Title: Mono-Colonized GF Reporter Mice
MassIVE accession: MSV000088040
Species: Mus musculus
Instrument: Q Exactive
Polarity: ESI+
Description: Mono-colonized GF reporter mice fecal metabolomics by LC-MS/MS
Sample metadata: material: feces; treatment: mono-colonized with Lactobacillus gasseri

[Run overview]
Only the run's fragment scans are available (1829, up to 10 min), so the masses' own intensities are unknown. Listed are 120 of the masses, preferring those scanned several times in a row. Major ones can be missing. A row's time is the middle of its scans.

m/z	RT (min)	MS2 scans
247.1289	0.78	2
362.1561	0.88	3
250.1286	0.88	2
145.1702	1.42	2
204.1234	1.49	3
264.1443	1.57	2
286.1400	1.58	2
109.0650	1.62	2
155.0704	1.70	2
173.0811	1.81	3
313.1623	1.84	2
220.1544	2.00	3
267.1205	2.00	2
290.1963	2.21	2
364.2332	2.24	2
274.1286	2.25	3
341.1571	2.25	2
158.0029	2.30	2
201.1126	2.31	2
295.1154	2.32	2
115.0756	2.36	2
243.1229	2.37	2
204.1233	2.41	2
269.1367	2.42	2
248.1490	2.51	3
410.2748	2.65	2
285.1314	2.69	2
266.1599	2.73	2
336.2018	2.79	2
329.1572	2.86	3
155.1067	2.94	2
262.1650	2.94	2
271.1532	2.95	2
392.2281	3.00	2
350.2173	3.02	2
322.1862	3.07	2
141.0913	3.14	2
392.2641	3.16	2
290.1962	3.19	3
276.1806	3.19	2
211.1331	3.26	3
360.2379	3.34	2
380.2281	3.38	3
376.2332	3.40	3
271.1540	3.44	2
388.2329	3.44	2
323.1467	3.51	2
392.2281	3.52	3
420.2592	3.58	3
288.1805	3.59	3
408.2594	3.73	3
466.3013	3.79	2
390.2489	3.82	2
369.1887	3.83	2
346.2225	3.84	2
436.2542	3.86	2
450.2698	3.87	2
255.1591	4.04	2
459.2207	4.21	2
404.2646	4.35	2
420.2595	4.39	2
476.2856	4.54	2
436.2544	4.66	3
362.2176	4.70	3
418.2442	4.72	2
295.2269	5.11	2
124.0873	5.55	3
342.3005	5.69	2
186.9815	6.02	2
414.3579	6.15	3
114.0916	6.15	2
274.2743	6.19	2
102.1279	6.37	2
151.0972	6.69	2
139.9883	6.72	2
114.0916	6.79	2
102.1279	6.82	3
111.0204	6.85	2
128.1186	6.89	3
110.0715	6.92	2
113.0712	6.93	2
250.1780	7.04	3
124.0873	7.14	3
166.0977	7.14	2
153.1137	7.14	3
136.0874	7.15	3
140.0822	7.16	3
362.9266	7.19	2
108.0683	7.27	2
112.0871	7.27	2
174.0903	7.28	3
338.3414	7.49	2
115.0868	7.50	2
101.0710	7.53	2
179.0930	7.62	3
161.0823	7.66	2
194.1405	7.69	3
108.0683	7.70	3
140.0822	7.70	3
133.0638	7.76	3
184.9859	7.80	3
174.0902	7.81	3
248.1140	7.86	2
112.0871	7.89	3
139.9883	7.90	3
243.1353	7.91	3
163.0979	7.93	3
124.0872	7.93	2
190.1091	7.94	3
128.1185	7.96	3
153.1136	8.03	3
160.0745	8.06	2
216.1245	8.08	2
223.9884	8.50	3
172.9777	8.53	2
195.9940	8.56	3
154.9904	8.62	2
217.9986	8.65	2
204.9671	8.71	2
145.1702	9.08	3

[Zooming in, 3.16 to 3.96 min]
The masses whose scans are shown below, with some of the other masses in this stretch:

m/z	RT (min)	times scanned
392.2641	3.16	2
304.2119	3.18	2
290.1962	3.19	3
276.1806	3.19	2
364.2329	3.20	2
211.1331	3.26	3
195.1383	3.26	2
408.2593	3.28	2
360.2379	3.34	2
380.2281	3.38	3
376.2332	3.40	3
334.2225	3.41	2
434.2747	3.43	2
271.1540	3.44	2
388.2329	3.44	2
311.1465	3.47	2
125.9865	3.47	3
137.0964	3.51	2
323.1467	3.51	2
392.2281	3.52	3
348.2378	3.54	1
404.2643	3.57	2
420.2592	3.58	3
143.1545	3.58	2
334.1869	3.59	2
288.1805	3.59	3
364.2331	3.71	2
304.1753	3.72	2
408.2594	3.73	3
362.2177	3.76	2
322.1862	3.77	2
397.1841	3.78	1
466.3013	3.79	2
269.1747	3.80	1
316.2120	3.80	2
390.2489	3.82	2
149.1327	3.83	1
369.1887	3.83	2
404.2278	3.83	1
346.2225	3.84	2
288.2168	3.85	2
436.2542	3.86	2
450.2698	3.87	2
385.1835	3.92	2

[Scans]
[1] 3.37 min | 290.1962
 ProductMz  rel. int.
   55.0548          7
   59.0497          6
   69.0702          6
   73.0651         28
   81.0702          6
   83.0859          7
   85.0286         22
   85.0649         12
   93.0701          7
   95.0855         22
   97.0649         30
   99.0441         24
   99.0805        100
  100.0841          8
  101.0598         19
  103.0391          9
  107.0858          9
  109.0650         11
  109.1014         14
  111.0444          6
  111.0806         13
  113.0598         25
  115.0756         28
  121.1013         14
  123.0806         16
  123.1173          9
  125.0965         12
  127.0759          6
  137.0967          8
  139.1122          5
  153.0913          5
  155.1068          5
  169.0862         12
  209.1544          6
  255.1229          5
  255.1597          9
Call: Ion C14H28NO5+, likely [M+NH4]+ of C14H24O5; structure open.
Peaks: 55.0548 C4H7+; 59.0497 C3H7O+; 69.0702 C5H9+; 73.0651 C4H9O+; 81.0702 C6H9+; 83.0859 C6H11+; 85.0286 C4H5O2+; 85.0649 C5H9O+; 93.0701 C7H9+; 95.0855 C7H11+ (C7H17NO5 lost); 97.0649 C6H9O+ (C8H19NO4 lost); 99.0441 C5H7O2+ (C9H21NO3 lost); 99.0805 C6H11O+ (C8H17NO4 lost); 101.0598 C5H9O2+ (C9H19NO3 lost); 103.0391 C4H7O3+ (C10H21NO2 lost); 107.0858 C8H11+; 109.0650 C7H9O+; 109.1014 C8H13+ (C6H15NO5 lost); 111.0444 C6H7O2+; 111.0806 C7H11O+ (C7H17NO4 lost); 113.0598 C6H9O2+ (C8H19NO3 lost); 115.0756 C6H11O2+ (C8H17NO3 lost); 123.1173 C9H15+ (C5H13NO5 lost); 125.0965 C8H13O+ (C6H15NO4 lost); 127.0759 C7H11O2+ (C7H17NO3 lost); 137.0967 C9H13O+; 139.1122 C9H15O+ (C5H13NO4 lost); 153.0913 C9H13O2+; 155.1068 C9H15O2+ (C5H13NO3 lost); 209.1544 C13H21O2+; 255.1597 C14H23O4+ (H2O + NH3 lost)

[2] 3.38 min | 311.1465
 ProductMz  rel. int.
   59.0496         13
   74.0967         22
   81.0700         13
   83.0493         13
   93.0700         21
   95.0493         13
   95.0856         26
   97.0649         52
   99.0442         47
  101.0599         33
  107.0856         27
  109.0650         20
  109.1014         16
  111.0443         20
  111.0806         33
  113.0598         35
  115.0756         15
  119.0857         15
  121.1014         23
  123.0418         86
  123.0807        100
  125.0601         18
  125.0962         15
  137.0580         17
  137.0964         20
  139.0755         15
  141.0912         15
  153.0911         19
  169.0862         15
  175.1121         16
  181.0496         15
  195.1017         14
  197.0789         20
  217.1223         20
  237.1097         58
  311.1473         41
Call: Low-mass fragments fit 141.0912 C8H13O2+, 137.0964 C9H13O+, 125.0601 C7H9O2+, 119.0857 C9H11+, 115.0756 C6H11O2+, 113.0598 C6H9O2+, 111.0806 C7H11O+, 111.0443 C6H7O2+, 109.1014 C8H13+, 109.0650 C7H9O+, 107.0856 C8H11+, 101.0599 C5H9O2+, 99.0442 C5H7O2+, 97.0649 C6H9O+, 95.0856 C7H11+, 95.0493 C6H7O+, 93.0700 C7H9+, 83.0493 C5H7O+, 81.0700 C6H9+, 74.0967 C4H12N+, 59.0496 C3H7O+. No formula scored well. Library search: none.

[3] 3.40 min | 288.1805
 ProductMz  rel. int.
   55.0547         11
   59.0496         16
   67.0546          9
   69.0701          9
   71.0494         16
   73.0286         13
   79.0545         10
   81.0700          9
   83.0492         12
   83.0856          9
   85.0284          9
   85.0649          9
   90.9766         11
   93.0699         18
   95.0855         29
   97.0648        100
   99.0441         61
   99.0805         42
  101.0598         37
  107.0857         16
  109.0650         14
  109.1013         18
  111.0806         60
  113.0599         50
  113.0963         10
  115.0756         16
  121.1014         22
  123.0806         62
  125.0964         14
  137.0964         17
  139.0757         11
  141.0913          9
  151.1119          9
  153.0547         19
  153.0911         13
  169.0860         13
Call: Ion C14H26NO5+, likely [M+NH4]+ of C14H22O5; structure open.
Peaks: 55.0547 C4H7+; 59.0496 C3H7O+; 67.0546 C5H7+; 69.0701 C5H9+; 71.0494 C4H7O+; 73.0286 C3H5O2+; 79.0545 C6H7+; 81.0700 C6H9+; 83.0492 C5H7O+; 83.0856 C6H11+; 85.0284 C4H5O2+; 85.0649 C5H9O+; 93.0699 C7H9+ (C7H17NO5 lost); 95.0855 C7H11+ (C7H15NO5 lost); 97.0648 C6H9O+ (C8H17NO4 lost); 99.0441 C5H7O2+ (C9H19NO3 lost); 99.0805 C6H11O+ (C8H15NO4 lost); 101.0598 C5H9O2+ (C9H17NO3 lost); 107.0857 C8H11+ (C6H15NO5 lost); 109.0650 C7H9O+ (C7H17NO4 lost); 109.1013 C8H13+ (C6H13NO5 lost); 111.0806 C7H11O+ (C7H15NO4 lost); 113.0599 C6H9O2+ (C8H17NO3 lost); 113.0963 C7H13O+ (C7H13NO4 lost); 115.0756 C6H11O2+ (C8H15NO3 lost); 125.0964 C8H13O+ (C6H13NO4 lost); 137.0964 C9H13O+ (C5H13NO4 lost); 139.0757 C8H11O2+ (C6H15NO3 lost); 141.0913 C8H13O2+ (C6H13NO3 lost); 151.1119 C10H15O+ (C4H11NO4 lost); 153.0547 C8H9O3+; 153.0911 C9H13O2+ (C5H13NO3 lost); 169.0860 C9H13O3+ (C5H13NO2 lost)

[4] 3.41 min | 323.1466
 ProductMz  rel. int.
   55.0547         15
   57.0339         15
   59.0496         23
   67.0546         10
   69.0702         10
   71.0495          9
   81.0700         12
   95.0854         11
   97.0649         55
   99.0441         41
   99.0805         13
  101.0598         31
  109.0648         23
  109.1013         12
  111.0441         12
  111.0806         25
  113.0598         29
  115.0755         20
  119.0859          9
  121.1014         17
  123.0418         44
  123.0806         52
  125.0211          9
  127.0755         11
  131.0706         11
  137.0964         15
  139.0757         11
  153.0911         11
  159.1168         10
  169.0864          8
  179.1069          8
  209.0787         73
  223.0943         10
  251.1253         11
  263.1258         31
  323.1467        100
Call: Best ion formula, uncertain: C15H24NaO6+.
Peaks: 55.0547 C4H7+; 57.0339 C3H5O+; 59.0496 C3H7O+; 67.0546 C5H7+; 69.0702 C5H9+; 71.0495 C4H7O+; 81.0700 C6H9+; 95.0854 C7H11+; 97.0649 C6H9O+; 99.0441 C5H7O2+; 99.0805 C6H11O+; 101.0598 C5H9O2+; 109.0648 C7H9O+; 109.1013 C8H13+; 111.0441 C6H7O2+; 111.0806 C7H11O+; 113.0598 C6H9O2+; 115.0755 C6H11O2+; 119.0859 C9H11+; 123.0418 C5H8NaO2+; 125.0211 C4H6NaO3+ (C11H18O3 lost); 127.0755 C7H11O2+ (C8H13NaO4 lost); 131.0706 C6H11O3+ (C9H13NaO3 lost); 137.0964 C9H13O+ (C6H11NaO5 lost); 139.0757 C8H11O2+ (C7H13NaO4 lost); 153.0911 C9H13O2+ (C6H11NaO4 lost); 159.1168 C12H15+; 169.0864 C9H13O3+ (C6H11NaO3 lost); 179.1069 C11H15O2+ (C4H9NaO4 lost); 209.0787 C9H14NaO4+ (C6H10O2 lost); 223.0943 C10H16NaO4+ (C5H8O2 lost); 251.1253 C12H20NaO4+ (C3H4O2 lost); 263.1258 C13H20NaO4+ (C2H4O2 lost); 323.1467 C15H24NaO6+ precursor

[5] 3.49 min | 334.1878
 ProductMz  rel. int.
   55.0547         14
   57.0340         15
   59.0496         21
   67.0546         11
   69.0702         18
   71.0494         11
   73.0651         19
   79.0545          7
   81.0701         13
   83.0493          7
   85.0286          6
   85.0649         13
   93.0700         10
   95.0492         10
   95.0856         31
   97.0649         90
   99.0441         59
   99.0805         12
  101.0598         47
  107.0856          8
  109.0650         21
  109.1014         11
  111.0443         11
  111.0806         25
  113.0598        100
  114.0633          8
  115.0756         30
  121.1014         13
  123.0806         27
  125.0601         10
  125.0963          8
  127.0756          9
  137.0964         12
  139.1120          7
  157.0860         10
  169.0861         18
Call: Ion C15H28NO7+, likely [M+NH4]+ of C15H24O7; structure open.
Peaks: 55.0547 C4H7+; 57.0340 C3H5O+; 59.0496 C3H7O+; 67.0546 C5H7+; 69.0702 C5H9+; 71.0494 C4H7O+; 73.0651 C4H9O+; 79.0545 C6H7+; 81.0701 C6H9+; 83.0493 C5H7O+; 85.0286 C4H5O2+; 85.0649 C5H9O+; 93.0700 C7H9+; 95.0492 C6H7O+; 95.0856 C7H11+; 97.0649 C6H9O+; 99.0441 C5H7O2+; 99.0805 C6H11O+; 101.0598 C5H9O2+; 107.0856 C8H11+; 109.0650 C7H9O+; 109.1014 C8H13+; 111.0443 C6H7O2+; 111.0806 C7H11O+; 113.0598 C6H9O2+; 115.0756 C6H11O2+; 125.0601 C7H9O2+; 125.0963 C8H13O+; 127.0756 C7H11O2+; 137.0964 C9H13O+ (C6H15NO6 lost); 139.1120 C9H15O+ (C6H13NO6 lost); 157.0860 C8H13O3+ (C7H15NO4 lost); 169.0861 C9H13O3+ (C6H15NO4 lost)

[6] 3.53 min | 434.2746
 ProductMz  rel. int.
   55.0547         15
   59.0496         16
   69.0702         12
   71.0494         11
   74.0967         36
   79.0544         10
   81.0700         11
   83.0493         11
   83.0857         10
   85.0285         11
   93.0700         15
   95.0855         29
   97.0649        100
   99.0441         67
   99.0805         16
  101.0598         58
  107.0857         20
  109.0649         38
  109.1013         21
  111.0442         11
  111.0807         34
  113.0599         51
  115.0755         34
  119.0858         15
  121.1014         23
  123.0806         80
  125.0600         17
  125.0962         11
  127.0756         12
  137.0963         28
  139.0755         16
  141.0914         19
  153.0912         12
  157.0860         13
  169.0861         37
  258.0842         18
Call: Best ion formula, uncertain: C21H40NO8+.
Peaks: 55.0547 C4H7+; 59.0496 C3H7O+; 69.0702 C5H9+; 71.0494 C4H7O+; 79.0544 C6H7+; 81.0700 C6H9+; 83.0493 C5H7O+; 83.0857 C6H11+; 85.0285 C4H5O2+; 93.0700 C7H9+; 95.0855 C7H11+; 97.0649 C6H9O+; 99.0441 C5H7O2+; 99.0805 C6H11O+; 101.0598 C5H9O2+; 107.0857 C8H11+; 109.0649 C7H9O+; 109.1013 C8H13+; 111.0442 C6H7O2+; 111.0807 C7H11O+; 113.0599 C6H9O2+; 115.0755 C6H11O2+; 119.0858 C9H11+; 125.0600 C7H9O2+; 125.0962 C8H13O+; 127.0756 C7H11O2+; 137.0963 C9H13O+; 139.0755 C8H11O2+; 141.0914 C8H13O2+; 153.0912 C9H13O2+; 157.0860 C8H13O3+; 169.0861 C9H13O3+

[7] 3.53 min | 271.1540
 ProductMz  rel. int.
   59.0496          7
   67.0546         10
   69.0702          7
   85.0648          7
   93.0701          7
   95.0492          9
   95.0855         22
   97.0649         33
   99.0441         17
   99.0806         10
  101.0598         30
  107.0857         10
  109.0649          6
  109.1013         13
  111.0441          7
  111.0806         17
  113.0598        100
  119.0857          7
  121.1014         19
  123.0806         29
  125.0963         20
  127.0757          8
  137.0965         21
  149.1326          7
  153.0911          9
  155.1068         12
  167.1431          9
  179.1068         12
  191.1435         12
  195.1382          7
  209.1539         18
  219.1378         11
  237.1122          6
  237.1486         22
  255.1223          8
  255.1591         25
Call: Best ion formula, uncertain: C14H23O5+.
Peaks: 59.0496 C3H7O+; 67.0546 C5H7+; 69.0702 C5H9+; 85.0648 C5H9O+ (C9H14O4 lost); 93.0701 C7H9+ (C7H14O5 lost); 95.0492 C6H7O+ (C8H16O4 lost); 95.0855 C7H11+ (C7H12O5 lost); 97.0649 C6H9O+ (C8H14O4 lost); 99.0441 C5H7O2+ (C9H16O3 lost); 99.0806 C6H11O+ (C8H12O4 lost); 101.0598 C5H9O2+ (C9H14O3 lost); 107.0857 C8H11+ (C6H12O5 lost); 109.0649 C7H9O+ (C7H14O4 lost); 109.1013 C8H13+ (C6H10O5 lost); 111.0441 C6H7O2+ (C8H16O3 lost); 111.0806 C7H11O+ (C7H12O4 lost); 113.0598 C6H9O2+ (C8H14O3 lost); 119.0857 C9H11+ (C5H12O5 lost); 125.0963 C8H13O+ (C6H10O4 lost); 127.0757 C7H11O2+ (C7H12O3 lost); 137.0965 C9H13O+ (C5H10O4 lost); 149.1326 C11H17+ (C3H6O5 lost); 153.0911 C9H13O2+ (C5H10O3 lost); 155.1068 C9H15O2+ (C5H8O3 lost); 167.1431 C11H19O+ (C3H4O4 lost); 179.1068 C11H15O2+ (C3H8O3 lost); 191.1435 C13H19O+ (CH4O4 lost); 195.1382 C12H19O2+ (C2H4O3 lost); 209.1539 C13H21O2+ (CH2O3 lost); 237.1122 C13H17O4+; 255.1223 C13H19O5+ (CH4 lost)

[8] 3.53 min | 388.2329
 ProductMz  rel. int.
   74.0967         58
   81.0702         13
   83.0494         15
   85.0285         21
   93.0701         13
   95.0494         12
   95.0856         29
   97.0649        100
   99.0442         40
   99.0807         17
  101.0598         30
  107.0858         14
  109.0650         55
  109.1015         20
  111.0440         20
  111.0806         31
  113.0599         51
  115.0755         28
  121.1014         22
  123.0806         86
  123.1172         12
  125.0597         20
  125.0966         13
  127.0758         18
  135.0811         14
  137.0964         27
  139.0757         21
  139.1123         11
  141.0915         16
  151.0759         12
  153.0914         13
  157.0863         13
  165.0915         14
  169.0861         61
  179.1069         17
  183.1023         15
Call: Best ion formula, uncertain: C19H34NO7+.
Peaks: 81.0702 C6H9+; 83.0494 C5H7O+; 85.0285 C4H5O2+; 93.0701 C7H9+; 95.0494 C6H7O+; 95.0856 C7H11+; 97.0649 C6H9O+; 99.0442 C5H7O2+; 99.0807 C6H11O+; 101.0598 C5H9O2+; 107.0858 C8H11+; 109.0650 C7H9O+; 109.1015 C8H13+; 111.0440 C6H7O2+; 111.0806 C7H11O+; 113.0599 C6H9O2+; 115.0755 C6H11O2+; 123.1172 C9H15+; 125.0597 C7H9O2+; 125.0966 C8H13O+; 127.0758 C7H11O2+; 135.0811 C9H11O+; 137.0964 C9H13O+; 139.0757 C8H11O2+; 139.1123 C9H15O+; 141.0915 C8H13O2+; 151.0759 C9H11O2+; 153.0914 C9H13O2+; 157.0863 C8H13O3+; 165.0915 C10H13O2+; 169.0861 C9H13O3+; 179.1069 C11H15O2+; 183.1023 C10H15O3+

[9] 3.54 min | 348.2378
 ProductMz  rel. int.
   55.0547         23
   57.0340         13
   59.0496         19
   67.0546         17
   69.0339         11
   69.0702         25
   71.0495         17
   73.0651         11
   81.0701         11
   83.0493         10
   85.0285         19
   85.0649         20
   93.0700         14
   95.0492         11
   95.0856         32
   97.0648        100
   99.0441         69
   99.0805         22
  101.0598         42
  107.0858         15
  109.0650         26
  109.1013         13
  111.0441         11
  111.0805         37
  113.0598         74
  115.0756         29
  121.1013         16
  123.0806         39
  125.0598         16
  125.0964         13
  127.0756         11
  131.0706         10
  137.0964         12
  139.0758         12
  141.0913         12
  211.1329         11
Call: Best ion formula, uncertain: C17H34NO6+. This ion alone may not settle the call.
Peaks: 55.0547 C4H7+; 57.0340 C3H5O+; 59.0496 C3H7O+; 67.0546 C5H7+; 69.0339 C4H5O+; 69.0702 C5H9+; 71.0495 C4H7O+; 73.0651 C4H9O+; 81.0701 C6H9+; 83.0493 C5H7O+; 85.0285 C4H5O2+; 85.0649 C5H9O+; 93.0700 C7H9+; 95.0492 C6H7O+; 95.0856 C7H11+; 97.0648 C6H9O+; 99.0441 C5H7O2+; 99.0805 C6H11O+; 101.0598 C5H9O2+; 107.0858 C8H11+; 109.0650 C7H9O+; 109.1013 C8H13+; 111.0441 C6H7O2+; 111.0805 C7H11O+; 113.0598 C6H9O2+; 115.0756 C6H11O2+; 125.0598 C7H9O2+; 125.0964 C8H13O+; 127.0756 C7H11O2+; 131.0706 C6H11O3+; 137.0964 C9H13O+; 139.0758 C8H11O2+; 141.0913 C8H13O2+

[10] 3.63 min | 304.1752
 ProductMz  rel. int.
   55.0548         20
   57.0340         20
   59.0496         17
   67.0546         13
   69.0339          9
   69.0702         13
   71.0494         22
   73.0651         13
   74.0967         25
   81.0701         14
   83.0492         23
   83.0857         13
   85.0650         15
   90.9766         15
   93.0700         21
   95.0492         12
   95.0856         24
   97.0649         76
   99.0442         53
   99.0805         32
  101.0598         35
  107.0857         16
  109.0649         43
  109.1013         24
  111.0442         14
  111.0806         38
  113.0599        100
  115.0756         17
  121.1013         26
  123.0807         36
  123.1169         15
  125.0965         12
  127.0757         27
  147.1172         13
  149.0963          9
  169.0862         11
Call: Ion formula C14H26NO6+; adduct and structure open. A better scan would help confirm this.
Peaks: 55.0548 C4H7+; 57.0340 C3H5O+; 59.0496 C3H7O+; 67.0546 C5H7+; 69.0339 C4H5O+; 69.0702 C5H9+; 71.0494 C4H7O+; 73.0651 C4H9O+; 81.0701 C6H9+; 83.0492 C5H7O+; 83.0857 C6H11+; 85.0650 C5H9O+; 93.0700 C7H9+; 95.0492 C6H7O+; 95.0856 C7H11+; 97.0649 C6H9O+; 99.0442 C5H7O2+; 99.0805 C6H11O+; 101.0598 C5H9O2+; 107.0857 C8H11+ (C6H15NO6 lost); 109.0649 C7H9O+ (C7H17NO5 lost); 109.1013 C8H13+ (C6H13NO6 lost); 111.0442 C6H7O2+ (C8H19NO4 lost); 111.0806 C7H11O+ (C7H15NO5 lost); 113.0599 C6H9O2+ (C8H17NO4 lost); 115.0756 C6H11O2+ (C8H15NO4 lost); 123.1169 C9H15+ (C5H11NO6 lost); 125.0965 C8H13O+ (C6H13NO5 lost); 127.0757 C7H11O2+ (C7H15NO4 lost); 147.1172 C11H15+; 149.0963 C10H13O+; 169.0862 C9H13O3+ (C5H13NO3 lost)

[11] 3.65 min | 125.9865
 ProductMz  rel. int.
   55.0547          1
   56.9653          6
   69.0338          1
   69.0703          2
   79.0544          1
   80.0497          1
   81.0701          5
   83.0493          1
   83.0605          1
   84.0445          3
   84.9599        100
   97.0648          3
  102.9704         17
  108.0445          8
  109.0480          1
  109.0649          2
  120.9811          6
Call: Reads as calcium adduct ion (CaC3H4NO2+).

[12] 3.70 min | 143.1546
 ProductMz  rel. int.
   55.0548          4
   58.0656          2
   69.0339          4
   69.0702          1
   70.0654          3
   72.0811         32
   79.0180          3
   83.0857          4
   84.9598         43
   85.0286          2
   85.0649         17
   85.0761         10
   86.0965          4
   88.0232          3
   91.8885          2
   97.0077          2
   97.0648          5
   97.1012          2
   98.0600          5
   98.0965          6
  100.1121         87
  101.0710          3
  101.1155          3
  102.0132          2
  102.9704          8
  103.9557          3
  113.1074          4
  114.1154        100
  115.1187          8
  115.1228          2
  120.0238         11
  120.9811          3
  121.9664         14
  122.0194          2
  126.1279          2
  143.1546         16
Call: Ion C8H19N2+, likely [M+H]+ of C8H18N2; structure open.
Peaks: 55.0548 C4H7+ (C4H12N2 lost); 72.0811 C4H10N+ (C4H9N lost); 83.0857 C6H11+ (C2H8N2 lost); 85.0761 C4H9N2+ (C4H10 lost); 98.0965 C6H12N+ (C2H7N lost); 100.1121 C6H14N+ (C2H5N lost); 113.1074 C6H13N2+ (C2H6 lost); 143.1546 C8H19N2+ precursor

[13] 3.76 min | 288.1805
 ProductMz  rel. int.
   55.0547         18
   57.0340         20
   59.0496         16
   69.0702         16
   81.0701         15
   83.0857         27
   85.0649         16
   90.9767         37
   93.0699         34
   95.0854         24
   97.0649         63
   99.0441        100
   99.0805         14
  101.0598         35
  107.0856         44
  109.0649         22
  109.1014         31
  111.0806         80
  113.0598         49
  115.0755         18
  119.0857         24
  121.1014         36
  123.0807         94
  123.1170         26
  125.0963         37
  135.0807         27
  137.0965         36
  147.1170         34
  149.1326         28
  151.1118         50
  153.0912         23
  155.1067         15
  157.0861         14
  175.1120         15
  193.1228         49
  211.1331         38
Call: Ion C14H26NO5+, likely [M+NH4]+ of C14H22O5; structure open.
Peaks: 55.0547 C4H7+; 57.0340 C3H5O+; 59.0496 C3H7O+; 69.0702 C5H9+; 81.0701 C6H9+; 83.0857 C6H11+; 85.0649 C5H9O+; 93.0699 C7H9+ (C7H17NO5 lost); 95.0854 C7H11+ (C7H15NO5 lost); 97.0649 C6H9O+ (C8H17NO4 lost); 99.0441 C5H7O2+ (C9H19NO3 lost); 99.0805 C6H11O+ (C8H15NO4 lost); 101.0598 C5H9O2+ (C9H17NO3 lost); 107.0856 C8H11+ (C6H15NO5 lost); 109.0649 C7H9O+ (C7H17NO4 lost); 109.1014 C8H13+ (C6H13NO5 lost); 111.0806 C7H11O+ (C7H15NO4 lost); 113.0598 C6H9O2+ (C8H17NO3 lost); 115.0755 C6H11O2+ (C8H15NO3 lost); 119.0857 C9H11+; 123.1170 C9H15+ (C5H11NO5 lost); 125.0963 C8H13O+ (C6H13NO4 lost); 135.0807 C9H11O+; 137.0965 C9H13O+ (C5H13NO4 lost); 147.1170 C11H15+; 149.1326 C11H17+ (C3H9NO5 lost); 151.1118 C10H15O+ (C4H11NO4 lost); 153.0912 C9H13O2+ (C5H13NO3 lost); 155.1067 C9H15O2+ (C5H11NO3 lost); 157.0861 C8H13O3+ (C6H13NO2 lost); 175.1120 C12H15O+; 193.1228 C12H17O2+; 211.1331 C12H19O3+ (C2H7NO2 lost)

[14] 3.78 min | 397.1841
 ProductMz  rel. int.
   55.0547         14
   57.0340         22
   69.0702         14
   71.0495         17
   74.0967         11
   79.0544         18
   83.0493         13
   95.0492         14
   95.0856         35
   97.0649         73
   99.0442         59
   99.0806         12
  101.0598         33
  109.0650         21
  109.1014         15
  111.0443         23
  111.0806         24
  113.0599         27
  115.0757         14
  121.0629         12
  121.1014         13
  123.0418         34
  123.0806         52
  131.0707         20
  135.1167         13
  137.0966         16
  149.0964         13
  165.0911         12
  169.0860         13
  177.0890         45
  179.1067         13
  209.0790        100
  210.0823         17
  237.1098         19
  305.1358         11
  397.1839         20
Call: Ion C18H30NaO8+, likely [M+Na]+ of C18H30O8; structure open. This ion alone may not settle the call.
Peaks: 55.0547 C4H7+; 57.0340 C3H5O+; 69.0702 C5H9+; 71.0495 C4H7O+; 79.0544 C6H7+; 83.0493 C5H7O+; 95.0492 C6H7O+; 95.0856 C7H11+; 97.0649 C6H9O+; 99.0442 C5H7O2+; 99.0806 C6H11O+; 101.0598 C5H9O2+; 109.0650 C7H9O+; 109.1014 C8H13+; 111.0443 C6H7O2+; 111.0806 C7H11O+; 113.0599 C6H9O2+; 115.0757 C6H11O2+; 121.0629 C6H10NaO+; 123.0418 C5H8NaO2+; 131.0707 C6H11O3+; 135.1167 C10H15+; 137.0966 C9H13O+; 149.0964 C10H13O+; 165.0911 C10H13O2+; 169.0860 C9H13O3+; 177.0890 C9H14NaO2+; 179.1067 C11H15O2+; 209.0790 C9H14NaO4+ (C9H16O4 lost); 237.1098 C11H18NaO4+ (C7H12O4 lost); 305.1358 C15H22NaO5+ (C3H8O3 lost); 397.1839 C18H30NaO8+ precursor

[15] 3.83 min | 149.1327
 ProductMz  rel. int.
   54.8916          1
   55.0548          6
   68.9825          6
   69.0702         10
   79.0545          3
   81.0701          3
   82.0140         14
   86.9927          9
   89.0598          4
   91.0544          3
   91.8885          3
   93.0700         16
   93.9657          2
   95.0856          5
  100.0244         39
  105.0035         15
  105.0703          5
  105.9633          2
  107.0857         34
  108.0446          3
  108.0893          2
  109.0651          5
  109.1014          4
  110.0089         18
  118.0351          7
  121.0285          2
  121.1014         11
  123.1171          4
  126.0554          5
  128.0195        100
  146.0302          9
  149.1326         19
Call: Ion formula C11H17+; adduct and structure open. Much of the strong signal is not assigned to this ion.

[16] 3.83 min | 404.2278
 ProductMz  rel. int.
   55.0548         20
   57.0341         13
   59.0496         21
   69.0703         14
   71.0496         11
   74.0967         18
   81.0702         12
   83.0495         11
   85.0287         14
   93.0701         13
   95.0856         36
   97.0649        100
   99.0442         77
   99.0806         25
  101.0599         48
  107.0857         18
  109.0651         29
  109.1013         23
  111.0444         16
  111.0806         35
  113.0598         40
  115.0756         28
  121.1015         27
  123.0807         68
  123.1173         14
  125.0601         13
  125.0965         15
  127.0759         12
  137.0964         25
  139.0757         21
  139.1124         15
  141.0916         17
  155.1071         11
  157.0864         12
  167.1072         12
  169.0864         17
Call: Ion C19H34NO8+, likely [M+NH4]+ of C19H30O8; structure open.
Peaks: 55.0548 C4H7+; 57.0341 C3H5O+; 59.0496 C3H7O+; 69.0703 C5H9+; 71.0496 C4H7O+; 81.0702 C6H9+; 83.0495 C5H7O+; 85.0287 C4H5O2+; 93.0701 C7H9+; 95.0856 C7H11+; 97.0649 C6H9O+; 99.0442 C5H7O2+; 99.0806 C6H11O+; 101.0599 C5H9O2+; 107.0857 C8H11+; 109.0651 C7H9O+; 109.1013 C8H13+; 111.0444 C6H7O2+; 111.0806 C7H11O+; 113.0598 C6H9O2+; 115.0756 C6H11O2+; 123.1173 C9H15+; 125.0601 C7H9O2+; 125.0965 C8H13O+; 127.0759 C7H11O2+; 137.0964 C9H13O+; 139.0757 C8H11O2+; 139.1124 C9H15O+; 141.0916 C8H13O2+; 155.1071 C9H15O2+; 157.0864 C8H13O3+; 167.1072 C10H15O2+; 169.0864 C9H13O3+

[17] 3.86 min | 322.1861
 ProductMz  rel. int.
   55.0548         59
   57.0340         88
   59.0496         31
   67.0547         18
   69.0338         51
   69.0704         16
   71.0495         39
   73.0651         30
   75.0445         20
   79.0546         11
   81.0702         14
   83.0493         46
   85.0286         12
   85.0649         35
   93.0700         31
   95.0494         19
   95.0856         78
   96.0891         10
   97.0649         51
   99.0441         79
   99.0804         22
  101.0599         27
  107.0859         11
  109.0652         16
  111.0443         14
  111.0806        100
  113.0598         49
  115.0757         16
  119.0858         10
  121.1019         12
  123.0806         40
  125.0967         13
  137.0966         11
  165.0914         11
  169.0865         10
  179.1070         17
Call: Ion C14H28NO7+, likely [M+NH4]+ of C14H24O7; structure open.
Peaks: 55.0548 C4H7+; 57.0340 C3H5O+; 59.0496 C3H7O+; 67.0547 C5H7+; 69.0338 C4H5O+; 69.0704 C5H9+; 71.0495 C4H7O+; 73.0651 C4H9O+; 75.0445 C3H7O2+; 79.0546 C6H7+; 81.0702 C6H9+; 83.0493 C5H7O+; 85.0286 C4H5O2+; 85.0649 C5H9O+; 93.0700 C7H9+; 95.0494 C6H7O+; 95.0856 C7H11+; 97.0649 C6H9O+; 99.0441 C5H7O2+; 99.0804 C6H11O+; 101.0599 C5H9O2+; 107.0859 C8H11+; 109.0652 C7H9O+; 111.0443 C6H7O2+; 111.0806 C7H11O+; 113.0598 C6H9O2+; 115.0757 C6H11O2+; 119.0858 C9H11+; 125.0967 C8H13O+ (C6H15NO6 lost); 137.0966 C9H13O+; 165.0914 C10H13O2+; 169.0865 C9H13O3+; 179.1070 C11H15O2+

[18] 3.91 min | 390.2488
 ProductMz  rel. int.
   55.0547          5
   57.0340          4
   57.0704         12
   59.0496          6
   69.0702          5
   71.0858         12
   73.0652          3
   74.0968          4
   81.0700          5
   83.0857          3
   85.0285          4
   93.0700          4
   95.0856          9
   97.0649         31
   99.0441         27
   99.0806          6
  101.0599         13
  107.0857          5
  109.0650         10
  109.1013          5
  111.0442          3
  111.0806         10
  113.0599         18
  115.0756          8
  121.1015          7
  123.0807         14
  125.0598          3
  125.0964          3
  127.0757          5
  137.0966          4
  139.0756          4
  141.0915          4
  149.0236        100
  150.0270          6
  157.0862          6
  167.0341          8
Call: Best ion formula, uncertain: C19H36NO7+. A better scan would help confirm this.
Peaks: 55.0547 C4H7+; 57.0340 C3H5O+; 57.0704 C4H9+; 59.0496 C3H7O+; 69.0702 C5H9+; 71.0858 C5H11+; 81.0700 C6H9+; 95.0856 C7H11+; 97.0649 C6H9O+; 99.0441 C5H7O2+; 99.0806 C6H11O+; 101.0599 C5H9O2+; 107.0857 C8H11+; 109.0650 C7H9O+; 109.1013 C8H13+; 111.0806 C7H11O+; 113.0599 C6H9O2+; 115.0756 C6H11O2+; 127.0757 C7H11O2+; 137.0966 C9H13O+; 141.0915 C8H13O2+; 149.0236 C8H5O3+; 157.0862 C8H13O3+; 167.0341 C8H7O4+

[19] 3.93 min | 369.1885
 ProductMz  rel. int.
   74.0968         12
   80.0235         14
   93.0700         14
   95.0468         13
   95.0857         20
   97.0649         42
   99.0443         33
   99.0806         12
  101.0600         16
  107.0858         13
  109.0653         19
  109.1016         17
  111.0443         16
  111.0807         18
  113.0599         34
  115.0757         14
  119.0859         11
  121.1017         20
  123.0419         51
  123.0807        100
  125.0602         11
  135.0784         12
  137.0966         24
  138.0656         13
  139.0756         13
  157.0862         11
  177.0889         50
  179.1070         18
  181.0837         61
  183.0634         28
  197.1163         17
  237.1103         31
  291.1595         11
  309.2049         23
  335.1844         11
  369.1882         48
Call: Best ion formula, uncertain: C17H30NaO7+. A better scan would help confirm this.
Peaks: 93.0700 C7H9+; 95.0468 C4H8NaO+; 95.0857 C7H11+; 97.0649 C6H9O+; 99.0443 C5H7O2+; 99.0806 C6H11O+; 101.0600 C5H9O2+; 107.0858 C8H11+; 109.0653 C7H9O+; 109.1016 C8H13+; 111.0443 C6H7O2+; 111.0807 C7H11O+; 113.0599 C6H9O2+; 115.0757 C6H11O2+; 119.0859 C9H11+; 123.0419 C5H8NaO2+; 125.0602 C7H9O2+; 135.0784 C7H12NaO+; 137.0966 C9H13O+; 139.0756 C8H11O2+; 157.0862 C8H13O3+; 177.0889 C9H14NaO2+ (C8H16O5 lost); 179.1070 C11H15O2+; 181.0837 C8H14NaO3+ (C9H16O4 lost); 183.0634 C7H12NaO4+ (C10H18O3 lost); 237.1103 C11H18NaO4+ (C6H12O3 lost); 291.1595 C17H23O4+; 369.1882 C17H30NaO7+ precursor

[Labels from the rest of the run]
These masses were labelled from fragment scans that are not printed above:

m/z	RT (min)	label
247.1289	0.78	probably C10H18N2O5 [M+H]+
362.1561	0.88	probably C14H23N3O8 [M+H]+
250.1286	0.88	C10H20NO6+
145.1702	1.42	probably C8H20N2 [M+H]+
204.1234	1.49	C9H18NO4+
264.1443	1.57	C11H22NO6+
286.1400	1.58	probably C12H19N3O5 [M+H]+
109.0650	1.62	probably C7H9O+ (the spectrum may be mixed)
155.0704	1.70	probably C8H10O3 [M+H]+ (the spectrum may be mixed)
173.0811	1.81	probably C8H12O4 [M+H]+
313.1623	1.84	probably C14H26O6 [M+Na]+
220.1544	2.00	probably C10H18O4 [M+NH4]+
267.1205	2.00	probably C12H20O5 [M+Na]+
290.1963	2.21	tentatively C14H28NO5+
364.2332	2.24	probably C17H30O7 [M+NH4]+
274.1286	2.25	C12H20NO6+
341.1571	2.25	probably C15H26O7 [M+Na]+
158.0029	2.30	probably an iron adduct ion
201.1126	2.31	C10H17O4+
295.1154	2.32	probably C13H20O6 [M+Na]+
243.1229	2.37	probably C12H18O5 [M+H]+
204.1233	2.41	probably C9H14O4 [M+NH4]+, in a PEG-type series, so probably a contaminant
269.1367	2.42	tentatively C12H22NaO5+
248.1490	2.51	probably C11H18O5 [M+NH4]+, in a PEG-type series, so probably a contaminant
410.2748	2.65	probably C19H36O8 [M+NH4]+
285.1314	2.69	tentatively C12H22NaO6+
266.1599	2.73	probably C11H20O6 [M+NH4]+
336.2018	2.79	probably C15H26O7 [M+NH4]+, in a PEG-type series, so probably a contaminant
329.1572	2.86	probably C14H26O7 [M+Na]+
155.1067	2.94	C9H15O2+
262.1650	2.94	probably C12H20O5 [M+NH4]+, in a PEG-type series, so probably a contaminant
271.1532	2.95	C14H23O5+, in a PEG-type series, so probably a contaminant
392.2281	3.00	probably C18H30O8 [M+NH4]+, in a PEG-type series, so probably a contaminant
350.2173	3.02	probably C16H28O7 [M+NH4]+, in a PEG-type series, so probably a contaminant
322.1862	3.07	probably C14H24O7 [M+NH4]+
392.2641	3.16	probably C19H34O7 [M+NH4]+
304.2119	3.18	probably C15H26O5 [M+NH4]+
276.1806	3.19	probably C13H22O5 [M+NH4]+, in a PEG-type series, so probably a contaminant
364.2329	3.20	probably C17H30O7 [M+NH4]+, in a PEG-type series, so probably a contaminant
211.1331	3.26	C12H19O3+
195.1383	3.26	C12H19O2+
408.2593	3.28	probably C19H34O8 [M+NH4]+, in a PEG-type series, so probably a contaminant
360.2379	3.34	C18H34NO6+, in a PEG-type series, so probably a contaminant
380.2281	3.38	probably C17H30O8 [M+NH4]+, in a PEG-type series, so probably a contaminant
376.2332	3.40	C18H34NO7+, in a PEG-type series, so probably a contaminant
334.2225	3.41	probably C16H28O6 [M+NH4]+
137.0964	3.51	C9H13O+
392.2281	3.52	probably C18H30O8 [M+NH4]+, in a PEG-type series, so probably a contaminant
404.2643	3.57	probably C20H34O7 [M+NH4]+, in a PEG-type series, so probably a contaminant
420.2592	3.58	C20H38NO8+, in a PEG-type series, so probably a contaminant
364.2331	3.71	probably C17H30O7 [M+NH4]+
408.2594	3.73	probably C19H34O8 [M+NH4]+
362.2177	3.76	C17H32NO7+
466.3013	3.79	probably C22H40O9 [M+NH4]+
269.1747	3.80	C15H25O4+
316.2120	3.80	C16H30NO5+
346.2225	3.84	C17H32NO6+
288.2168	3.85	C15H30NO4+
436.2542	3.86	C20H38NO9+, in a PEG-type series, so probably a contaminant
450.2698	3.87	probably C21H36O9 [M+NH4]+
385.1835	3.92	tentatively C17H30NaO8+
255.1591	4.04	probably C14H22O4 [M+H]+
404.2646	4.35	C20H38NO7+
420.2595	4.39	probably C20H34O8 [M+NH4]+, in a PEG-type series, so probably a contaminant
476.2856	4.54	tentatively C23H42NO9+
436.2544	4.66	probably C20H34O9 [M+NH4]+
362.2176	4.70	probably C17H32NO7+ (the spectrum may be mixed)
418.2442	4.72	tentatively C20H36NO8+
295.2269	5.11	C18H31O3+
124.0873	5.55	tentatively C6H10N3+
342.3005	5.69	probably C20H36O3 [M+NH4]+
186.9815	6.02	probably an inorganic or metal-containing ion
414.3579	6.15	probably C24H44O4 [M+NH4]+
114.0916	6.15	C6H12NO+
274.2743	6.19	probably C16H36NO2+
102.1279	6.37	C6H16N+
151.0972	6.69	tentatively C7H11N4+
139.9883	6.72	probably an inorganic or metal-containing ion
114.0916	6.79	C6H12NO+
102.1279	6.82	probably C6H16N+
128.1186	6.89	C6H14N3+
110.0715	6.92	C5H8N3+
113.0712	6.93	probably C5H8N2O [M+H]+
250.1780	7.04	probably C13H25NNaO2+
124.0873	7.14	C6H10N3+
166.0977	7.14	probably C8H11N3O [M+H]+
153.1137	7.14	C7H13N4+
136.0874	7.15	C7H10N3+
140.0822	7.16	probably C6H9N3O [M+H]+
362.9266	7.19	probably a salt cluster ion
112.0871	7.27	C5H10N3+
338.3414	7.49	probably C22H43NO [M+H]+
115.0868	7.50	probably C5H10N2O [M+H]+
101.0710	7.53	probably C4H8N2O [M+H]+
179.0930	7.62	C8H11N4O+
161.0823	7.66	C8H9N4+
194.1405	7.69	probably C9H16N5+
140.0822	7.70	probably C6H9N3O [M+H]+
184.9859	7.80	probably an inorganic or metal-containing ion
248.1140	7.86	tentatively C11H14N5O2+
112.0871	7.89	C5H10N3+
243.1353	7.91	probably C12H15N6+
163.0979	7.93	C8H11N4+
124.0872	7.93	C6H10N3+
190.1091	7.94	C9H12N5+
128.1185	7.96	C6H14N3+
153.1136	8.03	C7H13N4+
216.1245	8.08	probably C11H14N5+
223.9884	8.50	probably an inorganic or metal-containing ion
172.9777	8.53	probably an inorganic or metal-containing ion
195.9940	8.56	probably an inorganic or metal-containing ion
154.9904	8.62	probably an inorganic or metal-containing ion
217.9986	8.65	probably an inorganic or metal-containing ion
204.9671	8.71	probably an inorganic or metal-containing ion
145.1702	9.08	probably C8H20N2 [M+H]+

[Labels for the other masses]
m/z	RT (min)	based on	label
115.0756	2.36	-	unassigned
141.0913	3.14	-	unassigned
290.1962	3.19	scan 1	probably C14H24O5 [M+NH4]+
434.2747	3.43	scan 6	tentatively C21H40NO8+
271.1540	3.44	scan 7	tentatively C14H23O5+, in a PEG-type series, so probably a contaminant
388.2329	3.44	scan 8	tentatively C19H34NO7+
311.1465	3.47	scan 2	unassigned
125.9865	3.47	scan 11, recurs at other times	probably a calcium adduct ion (perhaps background, or a peak's tail)
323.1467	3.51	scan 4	tentatively C15H24NaO6+
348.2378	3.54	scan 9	tentatively C17H34NO6+
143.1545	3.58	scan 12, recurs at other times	probably C8H18N2 [M+H]+ (perhaps background, or a peak's tail)
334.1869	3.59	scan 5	probably C15H24O7 [M+NH4]+
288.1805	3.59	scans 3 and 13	probably C14H22O5 [M+NH4]+, in a PEG-type series, so probably a contaminant
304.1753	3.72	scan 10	probably C14H26NO6+, in a PEG-type series, so probably a contaminant
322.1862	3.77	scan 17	probably C14H24O7 [M+NH4]+
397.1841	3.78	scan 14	probably C18H30O8 [M+Na]+
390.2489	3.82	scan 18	tentatively C19H36NO7+
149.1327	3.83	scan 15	probably C11H17+ (the spectrum may be mixed)
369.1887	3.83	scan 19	tentatively C17H30NaO7+
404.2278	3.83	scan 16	probably C19H30O8 [M+NH4]+
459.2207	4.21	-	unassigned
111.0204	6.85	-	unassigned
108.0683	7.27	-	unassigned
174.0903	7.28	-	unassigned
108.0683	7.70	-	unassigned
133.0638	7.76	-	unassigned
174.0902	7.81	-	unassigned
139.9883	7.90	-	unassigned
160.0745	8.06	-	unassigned